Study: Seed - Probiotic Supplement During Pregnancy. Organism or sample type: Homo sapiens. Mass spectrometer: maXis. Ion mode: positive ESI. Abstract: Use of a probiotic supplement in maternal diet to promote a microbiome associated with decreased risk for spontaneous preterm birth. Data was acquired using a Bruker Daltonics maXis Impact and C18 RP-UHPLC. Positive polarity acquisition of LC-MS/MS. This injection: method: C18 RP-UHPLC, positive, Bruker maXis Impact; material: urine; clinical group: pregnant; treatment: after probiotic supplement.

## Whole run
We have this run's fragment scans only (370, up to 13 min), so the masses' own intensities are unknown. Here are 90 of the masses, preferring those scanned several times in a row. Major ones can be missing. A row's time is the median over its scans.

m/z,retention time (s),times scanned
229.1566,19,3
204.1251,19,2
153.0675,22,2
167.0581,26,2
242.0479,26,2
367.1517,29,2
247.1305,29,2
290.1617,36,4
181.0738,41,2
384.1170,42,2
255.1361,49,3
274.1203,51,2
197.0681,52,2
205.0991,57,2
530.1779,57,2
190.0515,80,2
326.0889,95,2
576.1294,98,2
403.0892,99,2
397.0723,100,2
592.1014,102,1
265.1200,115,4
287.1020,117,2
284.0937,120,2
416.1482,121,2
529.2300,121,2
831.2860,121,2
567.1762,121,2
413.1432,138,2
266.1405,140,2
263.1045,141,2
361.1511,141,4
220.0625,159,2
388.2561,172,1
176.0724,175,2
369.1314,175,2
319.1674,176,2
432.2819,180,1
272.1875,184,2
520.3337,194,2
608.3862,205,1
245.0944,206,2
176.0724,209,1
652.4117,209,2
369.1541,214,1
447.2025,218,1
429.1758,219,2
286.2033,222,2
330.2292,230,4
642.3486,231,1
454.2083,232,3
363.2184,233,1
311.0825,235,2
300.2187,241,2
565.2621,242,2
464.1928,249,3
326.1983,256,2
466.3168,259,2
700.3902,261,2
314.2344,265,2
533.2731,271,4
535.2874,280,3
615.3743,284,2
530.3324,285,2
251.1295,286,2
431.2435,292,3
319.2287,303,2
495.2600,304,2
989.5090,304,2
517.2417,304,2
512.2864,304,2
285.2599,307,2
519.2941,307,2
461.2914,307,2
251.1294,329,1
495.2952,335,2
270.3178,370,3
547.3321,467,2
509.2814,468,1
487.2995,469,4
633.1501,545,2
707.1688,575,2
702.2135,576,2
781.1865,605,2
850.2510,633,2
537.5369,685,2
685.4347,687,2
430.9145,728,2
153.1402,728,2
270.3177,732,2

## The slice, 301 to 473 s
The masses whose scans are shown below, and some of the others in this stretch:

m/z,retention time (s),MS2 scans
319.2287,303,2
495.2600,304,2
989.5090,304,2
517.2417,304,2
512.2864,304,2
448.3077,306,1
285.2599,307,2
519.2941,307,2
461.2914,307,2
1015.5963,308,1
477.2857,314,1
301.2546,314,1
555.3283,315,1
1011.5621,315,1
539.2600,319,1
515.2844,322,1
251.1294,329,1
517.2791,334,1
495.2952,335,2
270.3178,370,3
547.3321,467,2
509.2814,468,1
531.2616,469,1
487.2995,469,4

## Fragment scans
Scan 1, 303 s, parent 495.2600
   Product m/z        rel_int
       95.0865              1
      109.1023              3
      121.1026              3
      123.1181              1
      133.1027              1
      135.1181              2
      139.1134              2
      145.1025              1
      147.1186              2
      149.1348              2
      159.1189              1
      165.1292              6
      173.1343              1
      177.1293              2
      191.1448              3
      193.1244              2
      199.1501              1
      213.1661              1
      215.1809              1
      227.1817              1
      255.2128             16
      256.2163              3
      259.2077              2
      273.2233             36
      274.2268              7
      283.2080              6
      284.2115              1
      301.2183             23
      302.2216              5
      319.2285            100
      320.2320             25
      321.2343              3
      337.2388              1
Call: Ion formula probably C26H39O9+.
Ranked candidates for C26H38O9 [M+H]+: CC12CCC3C(CCC4C(C)(C(=O)OC5OC(C(=O)O)C(O)C(O)C5O)CCCC34C)(CC1=O)C2 (in silico) (0.11) | other (0.89)
Peak assignments: m/z 319.2285 C20H31O3+ (C6H8O6 lost) | m/z 301.2183 C20H29O2+ (C6H10O7 lost) | m/z 283.2080 C20H27O+ | m/z 273.2233 C19H29O+ | m/z 255.2128 C19H27+ | m/z 165.1292 C11H17O+

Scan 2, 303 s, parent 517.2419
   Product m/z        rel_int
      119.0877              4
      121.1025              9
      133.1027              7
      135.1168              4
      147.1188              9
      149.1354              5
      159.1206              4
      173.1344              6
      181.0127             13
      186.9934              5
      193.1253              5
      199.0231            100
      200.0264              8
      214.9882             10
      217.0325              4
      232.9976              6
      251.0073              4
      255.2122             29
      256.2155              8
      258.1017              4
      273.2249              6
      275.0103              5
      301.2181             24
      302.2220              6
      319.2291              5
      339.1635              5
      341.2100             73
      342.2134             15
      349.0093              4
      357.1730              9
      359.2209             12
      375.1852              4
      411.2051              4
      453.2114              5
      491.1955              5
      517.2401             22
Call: Likely formula C26H38O9 ([M+Na]+, ion C26H38NaO9+). This ion alone may not settle the call.
Peak assignments: m/z 517.2401 C26H38NaO9+ (precursor) | m/z 341.2100 C20H30NaO3+ (C6H8O6 lost) | m/z 339.1635 C19H24NaO4+ (C7H14O5 lost) | m/z 273.2249 C19H29O+ | m/z 232.9976 C7H5O9+ | m/z 199.0231 C6H8NaO6+ | m/z 193.1253 C12H17O2+ | m/z 173.1344 C13H17+ | m/z 149.1354 C11H17+ | m/z 147.1188 C11H15+ | m/z 133.1027 C10H13+ | m/z 121.1025 C9H13+ | m/z 119.0877 C9H11+

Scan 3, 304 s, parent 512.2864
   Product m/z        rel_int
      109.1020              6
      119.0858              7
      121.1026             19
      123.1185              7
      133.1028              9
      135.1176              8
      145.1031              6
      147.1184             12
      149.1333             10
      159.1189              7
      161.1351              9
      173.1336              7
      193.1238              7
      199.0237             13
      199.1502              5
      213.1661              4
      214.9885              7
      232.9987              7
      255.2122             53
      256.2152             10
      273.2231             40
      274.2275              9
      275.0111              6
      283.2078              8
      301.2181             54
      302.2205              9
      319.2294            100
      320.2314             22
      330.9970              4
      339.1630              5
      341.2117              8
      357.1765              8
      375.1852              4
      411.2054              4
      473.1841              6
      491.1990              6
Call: Elutes with scan 2, and together they fit one molecule, C26H38O9, as [M+Na]+ there and [M+NH4]+ here. That would make the ion C26H42NO9+.
Peak assignments: m/z 411.2054 C21H31O8+ (C5H11NO lost) | m/z 319.2294 C20H31O3+ (C6H11NO6 lost) | m/z 301.2181 C20H29O2+ | m/z 283.2078 C20H27O+ | m/z 273.2231 C19H29O+ | m/z 255.2122 C19H27+ | m/z 213.1661 C16H21+ | m/z 199.1502 C15H19+ | m/z 199.0237 C8H7O6+ | m/z 193.1238 C12H17O2+ | m/z 173.1336 C13H17+ | m/z 161.1351 C12H17+ | m/z 159.1189 C12H15+ | m/z 149.1333 C11H17+ | m/z 147.1184 C11H15+ | m/z 145.1031 C11H13+ | m/z 135.1176 C10H15+ | m/z 133.1028 C10H13+ | m/z 123.1185 C9H15+ | m/z 121.1026 C9H13+ | m/z 119.0858 C9H11+ | m/z 109.1020 C8H13+

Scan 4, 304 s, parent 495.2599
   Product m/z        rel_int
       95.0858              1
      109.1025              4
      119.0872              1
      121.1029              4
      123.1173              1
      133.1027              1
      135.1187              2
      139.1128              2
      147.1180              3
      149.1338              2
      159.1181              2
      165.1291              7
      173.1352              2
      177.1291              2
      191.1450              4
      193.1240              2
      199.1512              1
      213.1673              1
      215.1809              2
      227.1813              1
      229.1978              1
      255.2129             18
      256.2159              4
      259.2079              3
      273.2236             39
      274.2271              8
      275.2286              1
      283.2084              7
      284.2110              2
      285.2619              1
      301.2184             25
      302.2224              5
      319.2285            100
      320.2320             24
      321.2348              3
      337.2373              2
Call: Appears at about the same time as scan 2, and the two masses fit one molecule, C26H38O9, as [M+Na]+ there and [M+H]+ here. That would make the ion C26H39O9+.
Ranked candidates for C26H38O9 [M+H]+: CC12CCC3C(CCC4C(C)(C(=O)OC5OC(C(=O)O)C(O)C(O)C5O)CCCC34C)(CC1=O)C2 (in silico) (0.11) | other (0.89)
Peak assignments: m/z 319.2285 C20H31O3+ (C6H8O6 lost) | m/z 301.2184 C20H29O2+ (C6H10O7 lost) | m/z 283.2084 C20H27O+ | m/z 273.2236 C19H29O+ | m/z 255.2129 C19H27+ | m/z 165.1291 C11H17O+ | m/z 121.1029 C9H13+

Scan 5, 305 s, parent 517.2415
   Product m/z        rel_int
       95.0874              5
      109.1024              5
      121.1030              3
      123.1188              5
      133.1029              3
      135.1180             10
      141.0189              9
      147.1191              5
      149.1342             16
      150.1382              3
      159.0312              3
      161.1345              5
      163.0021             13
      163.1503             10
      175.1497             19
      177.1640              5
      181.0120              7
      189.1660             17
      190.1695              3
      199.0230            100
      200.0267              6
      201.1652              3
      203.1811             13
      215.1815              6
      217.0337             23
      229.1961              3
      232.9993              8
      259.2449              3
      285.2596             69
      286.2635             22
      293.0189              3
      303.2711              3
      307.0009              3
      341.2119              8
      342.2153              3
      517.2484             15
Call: Likely formula C26H38O9 ([M+Na]+, ion C26H38NaO9+). This ion alone may not settle the call.
Peak assignments: m/z 517.2484 C26H38NaO9+ (precursor) | m/z 341.2119 C20H30NaO3+ (C6H8O6 lost) | m/z 199.0230 C6H8NaO6+ | m/z 189.1660 C14H21+ | m/z 181.0120 C6H6NaO5+ | m/z 175.1497 C13H19+ | m/z 163.1503 C12H19+ | m/z 163.0021 C6H4NaO4+ | m/z 161.1345 C12H17+ | m/z 149.1342 C11H17+ | m/z 147.1191 C11H15+ | m/z 135.1180 C10H15+ | m/z 123.1188 C9H15+ | m/z 109.1024 C8H13+ | m/z 95.0874 C7H11+

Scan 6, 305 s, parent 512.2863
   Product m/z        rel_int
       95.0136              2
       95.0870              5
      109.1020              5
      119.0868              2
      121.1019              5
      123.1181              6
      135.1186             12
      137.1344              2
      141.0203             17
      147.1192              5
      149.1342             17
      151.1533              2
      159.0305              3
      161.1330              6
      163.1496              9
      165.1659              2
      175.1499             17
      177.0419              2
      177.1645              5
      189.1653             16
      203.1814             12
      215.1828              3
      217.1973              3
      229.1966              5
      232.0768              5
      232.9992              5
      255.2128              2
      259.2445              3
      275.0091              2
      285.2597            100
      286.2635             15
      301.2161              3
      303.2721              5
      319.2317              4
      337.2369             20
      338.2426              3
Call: Comes out with scan 2, and together they fit one molecule, C26H38O9, as [M+Na]+ there and [M+NH4]+ here. So this ion is probably C26H42NO9+.
Peak assignments: m/z 337.2369 C20H33O4+ (C6H9NO5 lost) | m/z 303.2721 C21H35O+ | m/z 285.2597 C21H33+ | m/z 232.0768 C16H10NO+ | m/z 229.1966 C17H25+ | m/z 203.1814 C15H23+ | m/z 189.1653 C14H21+ | m/z 177.1645 C13H21+ | m/z 175.1499 C13H19+ | m/z 163.1496 C12H19+ | m/z 161.1330 C12H17+ | m/z 149.1342 C11H17+ | m/z 147.1192 C11H15+ | m/z 141.0203 C6H5O4+ | m/z 135.1186 C10H15+ | m/z 123.1181 C9H15+ | m/z 121.1019 C9H13+ | m/z 109.1020 C8H13+ | m/z 95.0870 C7H11+

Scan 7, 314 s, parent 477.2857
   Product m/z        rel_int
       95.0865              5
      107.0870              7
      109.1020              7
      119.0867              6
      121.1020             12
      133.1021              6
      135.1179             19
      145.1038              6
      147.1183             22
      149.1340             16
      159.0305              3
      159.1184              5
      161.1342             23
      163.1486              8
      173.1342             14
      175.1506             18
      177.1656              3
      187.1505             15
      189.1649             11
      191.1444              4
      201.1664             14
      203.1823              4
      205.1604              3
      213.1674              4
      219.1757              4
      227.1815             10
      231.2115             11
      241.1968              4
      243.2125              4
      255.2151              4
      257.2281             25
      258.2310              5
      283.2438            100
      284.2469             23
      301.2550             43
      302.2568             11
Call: Ion formula probably C27H41O7+. Likely class: Steroids and steroid derivatives.
Peak assignments: m/z 301.2550 C21H33O+ (C6H8O6 lost) | m/z 283.2438 C21H31+ (C6H10O7 lost) | m/z 257.2281 C19H29+ | m/z 255.2151 C19H27+ | m/z 243.2125 C18H27+ | m/z 241.1968 C18H25+ | m/z 231.2115 C17H27+ | m/z 227.1815 C17H23+ | m/z 219.1757 C15H23O+ | m/z 201.1664 C15H21+ | m/z 191.1444 C13H19O+ | m/z 189.1649 C14H21+ | m/z 187.1505 C14H19+ | m/z 175.1506 C13H19+ | m/z 173.1342 C13H17+ | m/z 163.1486 C12H19+ | m/z 161.1342 C12H17+ | m/z 159.1184 C12H15+ | m/z 149.1340 C11H17+ | m/z 147.1183 C11H15+ | m/z 145.1038 C11H13+ | m/z 135.1179 C10H15+ | m/z 133.1021 C10H13+ | m/z 121.1020 C9H13+ | m/z 119.0867 C9H11+ | m/z 109.1020 C8H13+ | m/z 107.0870 C8H11+ | m/z 95.0865 C7H11+

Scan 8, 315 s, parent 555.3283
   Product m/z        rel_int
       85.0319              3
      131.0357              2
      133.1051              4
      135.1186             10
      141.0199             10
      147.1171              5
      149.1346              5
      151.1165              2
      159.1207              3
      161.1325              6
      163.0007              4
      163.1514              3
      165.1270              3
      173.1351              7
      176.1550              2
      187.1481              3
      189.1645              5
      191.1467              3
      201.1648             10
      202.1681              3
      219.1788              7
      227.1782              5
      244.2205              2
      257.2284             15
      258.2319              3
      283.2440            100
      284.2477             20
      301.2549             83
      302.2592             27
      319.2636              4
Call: Likely formula C28H43NO9 ([M+NH4]+, ion C28H47N2O9+).
Ranked candidates for C28H43NO9 [M+NH4]+: CC(=O)C1CCC2C3CCC4CC(OC(=O)NC5OC(C(=O)O)C(O)C(O)C5O)CCC4(C)C3CCC12C (in silico) (0.13) | other (0.87)
Peak assignments: m/z 257.2284 C19H29+ | m/z 227.1782 C12H23N2O2+ | m/z 219.1788 C15H23O+ | m/z 201.1648 C15H21+ | m/z 189.1645 C14H21+ | m/z 173.1351 C13H17+ | m/z 161.1325 C12H17+ | m/z 149.1346 C11H17+ | m/z 147.1171 C11H15+ | m/z 141.0199 C6H5O4+ | m/z 135.1186 C10H15+

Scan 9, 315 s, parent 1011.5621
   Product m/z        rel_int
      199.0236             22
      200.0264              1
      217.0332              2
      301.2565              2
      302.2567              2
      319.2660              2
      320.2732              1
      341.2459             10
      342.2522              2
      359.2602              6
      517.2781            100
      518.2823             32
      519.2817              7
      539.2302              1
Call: Ion formula probably C54H84NaO16+. This ion alone may not settle the call.
Peak assignments: m/z 341.2459 C21H34NaO2+

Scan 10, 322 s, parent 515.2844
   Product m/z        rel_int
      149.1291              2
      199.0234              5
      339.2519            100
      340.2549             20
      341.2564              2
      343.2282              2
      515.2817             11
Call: Ion formula probably C24H44NaO10+.
Ranked candidates for C24H44O10 [M+Na]+: CCCCCCCCCCCCOC(CO)C(OCC(C)O)OC1=C(O)C(=O)OC1C(O)CO (0.08) | CC(C)CCCCCCCCCCCC(=O)OCC(O)COC1OC(C(=O)O)C(O)C(O)C1O (in silico) (0.03) | other (0.89)
Peak assignments: m/z 515.2817 C24H44NaO10+ (precursor) | m/z 339.2519 C18H36NaO4+ (C6H8O6 lost)

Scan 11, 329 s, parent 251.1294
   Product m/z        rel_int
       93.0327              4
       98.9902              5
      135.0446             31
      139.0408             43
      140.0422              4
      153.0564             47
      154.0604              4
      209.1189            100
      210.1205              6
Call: Likely formula C14H18O4 ([M+H]+, ion C14H19O4+).
Peak assignments: m/z 209.1189 C12H17O3+ (C2H2O lost) | m/z 153.0564 C8H9O3+ (C6H10O lost) | m/z 139.0408 C7H7O3+ (C7H12O lost) | m/z 135.0446 C8H7O2+ (C6H12O2 lost) | m/z 93.0327 C6H5O+ (C8H14O3 lost)

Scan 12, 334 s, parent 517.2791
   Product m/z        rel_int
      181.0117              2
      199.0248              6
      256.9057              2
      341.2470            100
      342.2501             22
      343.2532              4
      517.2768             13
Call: Likely formula C27H42O8 ([M+Na]+, ion C27H42NaO8+). This ion alone may not settle the call.
Peak assignments: m/z 517.2768 C27H42NaO8+ (precursor) | m/z 341.2470 C21H34NaO2+ (C6H8O6 lost)

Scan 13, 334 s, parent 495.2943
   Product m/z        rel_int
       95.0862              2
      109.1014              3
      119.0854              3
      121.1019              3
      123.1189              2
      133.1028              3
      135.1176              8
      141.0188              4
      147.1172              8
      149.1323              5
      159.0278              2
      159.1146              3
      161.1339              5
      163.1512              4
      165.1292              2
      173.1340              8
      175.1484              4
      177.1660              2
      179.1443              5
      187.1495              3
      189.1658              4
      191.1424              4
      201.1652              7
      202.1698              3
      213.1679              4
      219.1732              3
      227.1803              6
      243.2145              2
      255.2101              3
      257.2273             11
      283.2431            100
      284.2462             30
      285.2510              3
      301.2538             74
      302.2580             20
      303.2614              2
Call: Elutes with scan 12, and together they fit one molecule, C27H42O8, as [M+Na]+ there and [M+H]+ here. So this ion is probably C27H43O8+.
Ranked candidates for C27H42O8 [M+H]+: CC(=O)C1CCC2C3CCC4CC(OC5OC(C(=O)O)C(O)C(O)C5O)CCC4(C)C3CCC12C (in silico) (0.19) | other (0.81)
Peak assignments: m/z 301.2538 C21H33O+ (C6H10O7 lost) | m/z 283.2431 C21H31+ | m/z 257.2273 C19H29+ | m/z 227.1803 C17H23+ | m/z 201.1652 C15H21+ | m/z 179.1443 C12H19O+ | m/z 175.1484 C13H19+ | m/z 173.1340 C13H17+ | m/z 161.1339 C12H17+ | m/z 149.1323 C11H17+ | m/z 147.1172 C11H15+ | m/z 141.0188 C6H5O4+ | m/z 135.1176 C10H15+

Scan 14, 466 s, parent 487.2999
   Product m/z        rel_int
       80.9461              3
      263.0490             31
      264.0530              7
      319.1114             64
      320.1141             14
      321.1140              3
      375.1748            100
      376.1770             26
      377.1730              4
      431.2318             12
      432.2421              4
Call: Tentatively CC(C)(C)c1cc2c(c(C(C)(C)C)c1)OP(=O)(O)Oc1c(cc(C(C)(C)C)cc1C(C)(C)C)C2 (C29H43O4P, [M+H]+). Likely class: Organic phosphoric acids and derivatives.
Ranked candidates for C29H43O4P [M+H]+: CC(C)(C)c1cc2c(c(C(C)(C)C)c1)OP(=O)(O)Oc1c(cc(C(C)(C)C)cc1C(C)(C)C)C2 (0.53) | CC(C)(C)c1ccc2c(C(C)(C)C)c1Cc1c(C(C)(C)C)ccc(c1C(C)(C)C)OP(=O)(O)O2 (0.04) | COP1(=O)Oc2c(cc(C(C)(C)C)cc2C(C)(C)C)-c2cc(C(C)(C)C)cc(C(C)(C)C)c2O1 (0.04) | CC(C)(C)c1cc2c(c(C(C)(C)C)c1)Cc1c(cc(C(C)(C)C)cc1C(C)(C)C)OP(=O)(O)O2 (0.04) | other (0.35)
Peak assignments: m/z 375.1748 C21H28O4P+ (C8H16 lost) | m/z 319.1114 C17H20O4P+ (C12H24 lost)

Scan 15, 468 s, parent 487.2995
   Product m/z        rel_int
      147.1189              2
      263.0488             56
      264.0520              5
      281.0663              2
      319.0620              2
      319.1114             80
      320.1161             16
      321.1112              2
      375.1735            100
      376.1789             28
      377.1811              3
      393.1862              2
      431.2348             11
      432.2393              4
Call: Tentatively CC(C)(C)c1cc2c(c(C(C)(C)C)c1)OP(=O)(O)Oc1c(cc(C(C)(C)C)cc1C(C)(C)C)C2 (C29H43O4P, [M+H]+). Likely class: Organic phosphoric acids and derivatives.
Ranked candidates for C29H43O4P [M+H]+: CC(C)(C)c1cc2c(c(C(C)(C)C)c1)OP(=O)(O)Oc1c(cc(C(C)(C)C)cc1C(C)(C)C)C2 (0.58) | other (0.42)
Peak assignments: m/z 431.2348 C25H36O4P+ (C4H8 lost) | m/z 375.1735 C21H28O4P+ (C8H16 lost) | m/z 319.1114 C17H20O4P+ (C12H24 lost)

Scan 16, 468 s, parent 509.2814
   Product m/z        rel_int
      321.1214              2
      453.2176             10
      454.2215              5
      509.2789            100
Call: Appears at about the same time as scan 14, and the two masses fit one molecule, C29H43O4P, as [M+H]+ there and [M+Na]+ here. Tentatively CC(C)(C)c1cc2c(c(C(C)(C)C)c1)OP(=O)(O)Oc1c(cc(C(C)(C)C)cc1C(C)(C)C)C2 (C29H43O4P, [M+Na]+). This ion alone may not settle the call.
Peak assignments: m/z 509.2789 C29H43NaO4P+ (precursor) | m/z 453.2176 C25H35NaO4P+ (C4H8 lost)

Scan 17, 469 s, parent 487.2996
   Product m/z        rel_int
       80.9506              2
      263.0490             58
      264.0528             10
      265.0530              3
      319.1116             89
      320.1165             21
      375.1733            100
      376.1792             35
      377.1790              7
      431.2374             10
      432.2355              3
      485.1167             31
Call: Tentatively CC(C)(C)c1cc2c(c(C(C)(C)C)c1)OP(=O)(O)Oc1c(cc(C(C)(C)C)cc1C(C)(C)C)C2 (C29H43O4P, [M+H]+). Likely class: Organic phosphoric acids and derivatives.
Ranked candidates for C29H43O4P [M+H]+: CC(C)(C)c1cc2c(c(C(C)(C)C)c1)OP(=O)(O)Oc1c(cc(C(C)(C)C)cc1C(C)(C)C)C2 (0.58) | other (0.42)
Peak assignments: m/z 431.2374 C25H36O4P+ (C4H8 lost) | m/z 375.1733 C21H28O4P+ (C8H16 lost) | m/z 319.1116 C17H20O4P+ (C12H24 lost)

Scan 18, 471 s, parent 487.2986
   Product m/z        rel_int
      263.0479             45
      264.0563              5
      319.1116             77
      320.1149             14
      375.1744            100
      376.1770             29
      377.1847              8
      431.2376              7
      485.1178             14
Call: Tentatively CC(C)(C)c1cc2c(c(C(C)(C)C)c1)OP(=O)(O)Oc1c(cc(C(C)(C)C)cc1C(C)(C)C)C2 (C29H43O4P, [M+H]+). Likely class: Organic phosphoric acids and derivatives.
Ranked candidates for C29H43O4P [M+H]+: CC(C)(C)c1cc2c(c(C(C)(C)C)c1)OP(=O)(O)Oc1c(cc(C(C)(C)C)cc1C(C)(C)C)C2 (0.58) | other (0.42)
Peak assignments: m/z 431.2376 C25H36O4P+ (C4H8 lost) | m/z 375.1744 C21H28O4P+ (C8H16 lost) | m/z 319.1116 C17H20O4P+ (C12H24 lost) | m/z 263.0479 C13H12O4P+

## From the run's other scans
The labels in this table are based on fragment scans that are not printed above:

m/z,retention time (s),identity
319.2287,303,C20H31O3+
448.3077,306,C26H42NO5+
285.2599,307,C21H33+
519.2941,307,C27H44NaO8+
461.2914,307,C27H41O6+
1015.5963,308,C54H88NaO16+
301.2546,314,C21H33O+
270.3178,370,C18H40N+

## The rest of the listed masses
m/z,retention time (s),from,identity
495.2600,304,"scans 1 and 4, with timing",probably [M+H]+ of the molecule that gives 512.2864 (C26H38O9)
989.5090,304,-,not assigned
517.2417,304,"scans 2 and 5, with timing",probably [M+Na]+ of the molecule that gives 512.2864 (C26H38O9)
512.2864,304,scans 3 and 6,probably C26H38O9 [M+NH4]+
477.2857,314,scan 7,tentatively C27H41O7+
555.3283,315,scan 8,probably C28H43NO9 [M+NH4]+
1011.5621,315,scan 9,tentatively C54H84NaO16+
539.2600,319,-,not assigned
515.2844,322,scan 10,tentatively C24H44NaO10+
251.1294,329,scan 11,probably C14H18O4 [M+H]+
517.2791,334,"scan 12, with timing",probably [M+Na]+ of the molecule that gives 495.2952 (C27H42O8)
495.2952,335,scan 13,probably C27H42O8 [M+H]+
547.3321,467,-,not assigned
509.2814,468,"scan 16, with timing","probably [M+Na]+ of the molecule that gives 487.2995 (C29H43O4P), usually a lab contaminant"
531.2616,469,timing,"probably [M+2Na-H]+ of the molecule that gives 487.2995 (C29H43O4P), usually a lab contaminant"
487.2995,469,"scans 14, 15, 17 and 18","tentatively CC(C)(C)c1cc2c(c(C(C)(C)C)c1)OP(=O)(O)Oc1c(cc(C(C)(C)C)cc1C(C)(C)C)C2, C29H43O4P [M+H]+, usually a lab contaminant"

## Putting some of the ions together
- At 304 s, 3 masses probably come from one molecule, C26H38O9: 512.2864 [M+NH4]+, 495.2600 [M+H]+ and 517.2417 [M+Na]+.
- At 335 s, 2 masses probably come from one molecule, C27H42O8: 495.2952 [M+H]+ and 517.2791 [M+Na]+.
- At 469 s, 3 masses probably come from one molecule, tentatively CC(C)(C)c1cc2c(c(C(C)(C)C)c1)OP(=O)(O)Oc1c(cc(C(C)(C)C)cc1C(C)(C)C)C2 (C29H43O4P), usually a lab contaminant: 487.2995 [M+H]+, 509.2814 [M+Na]+ and 531.2616 [M+2Na-H]+.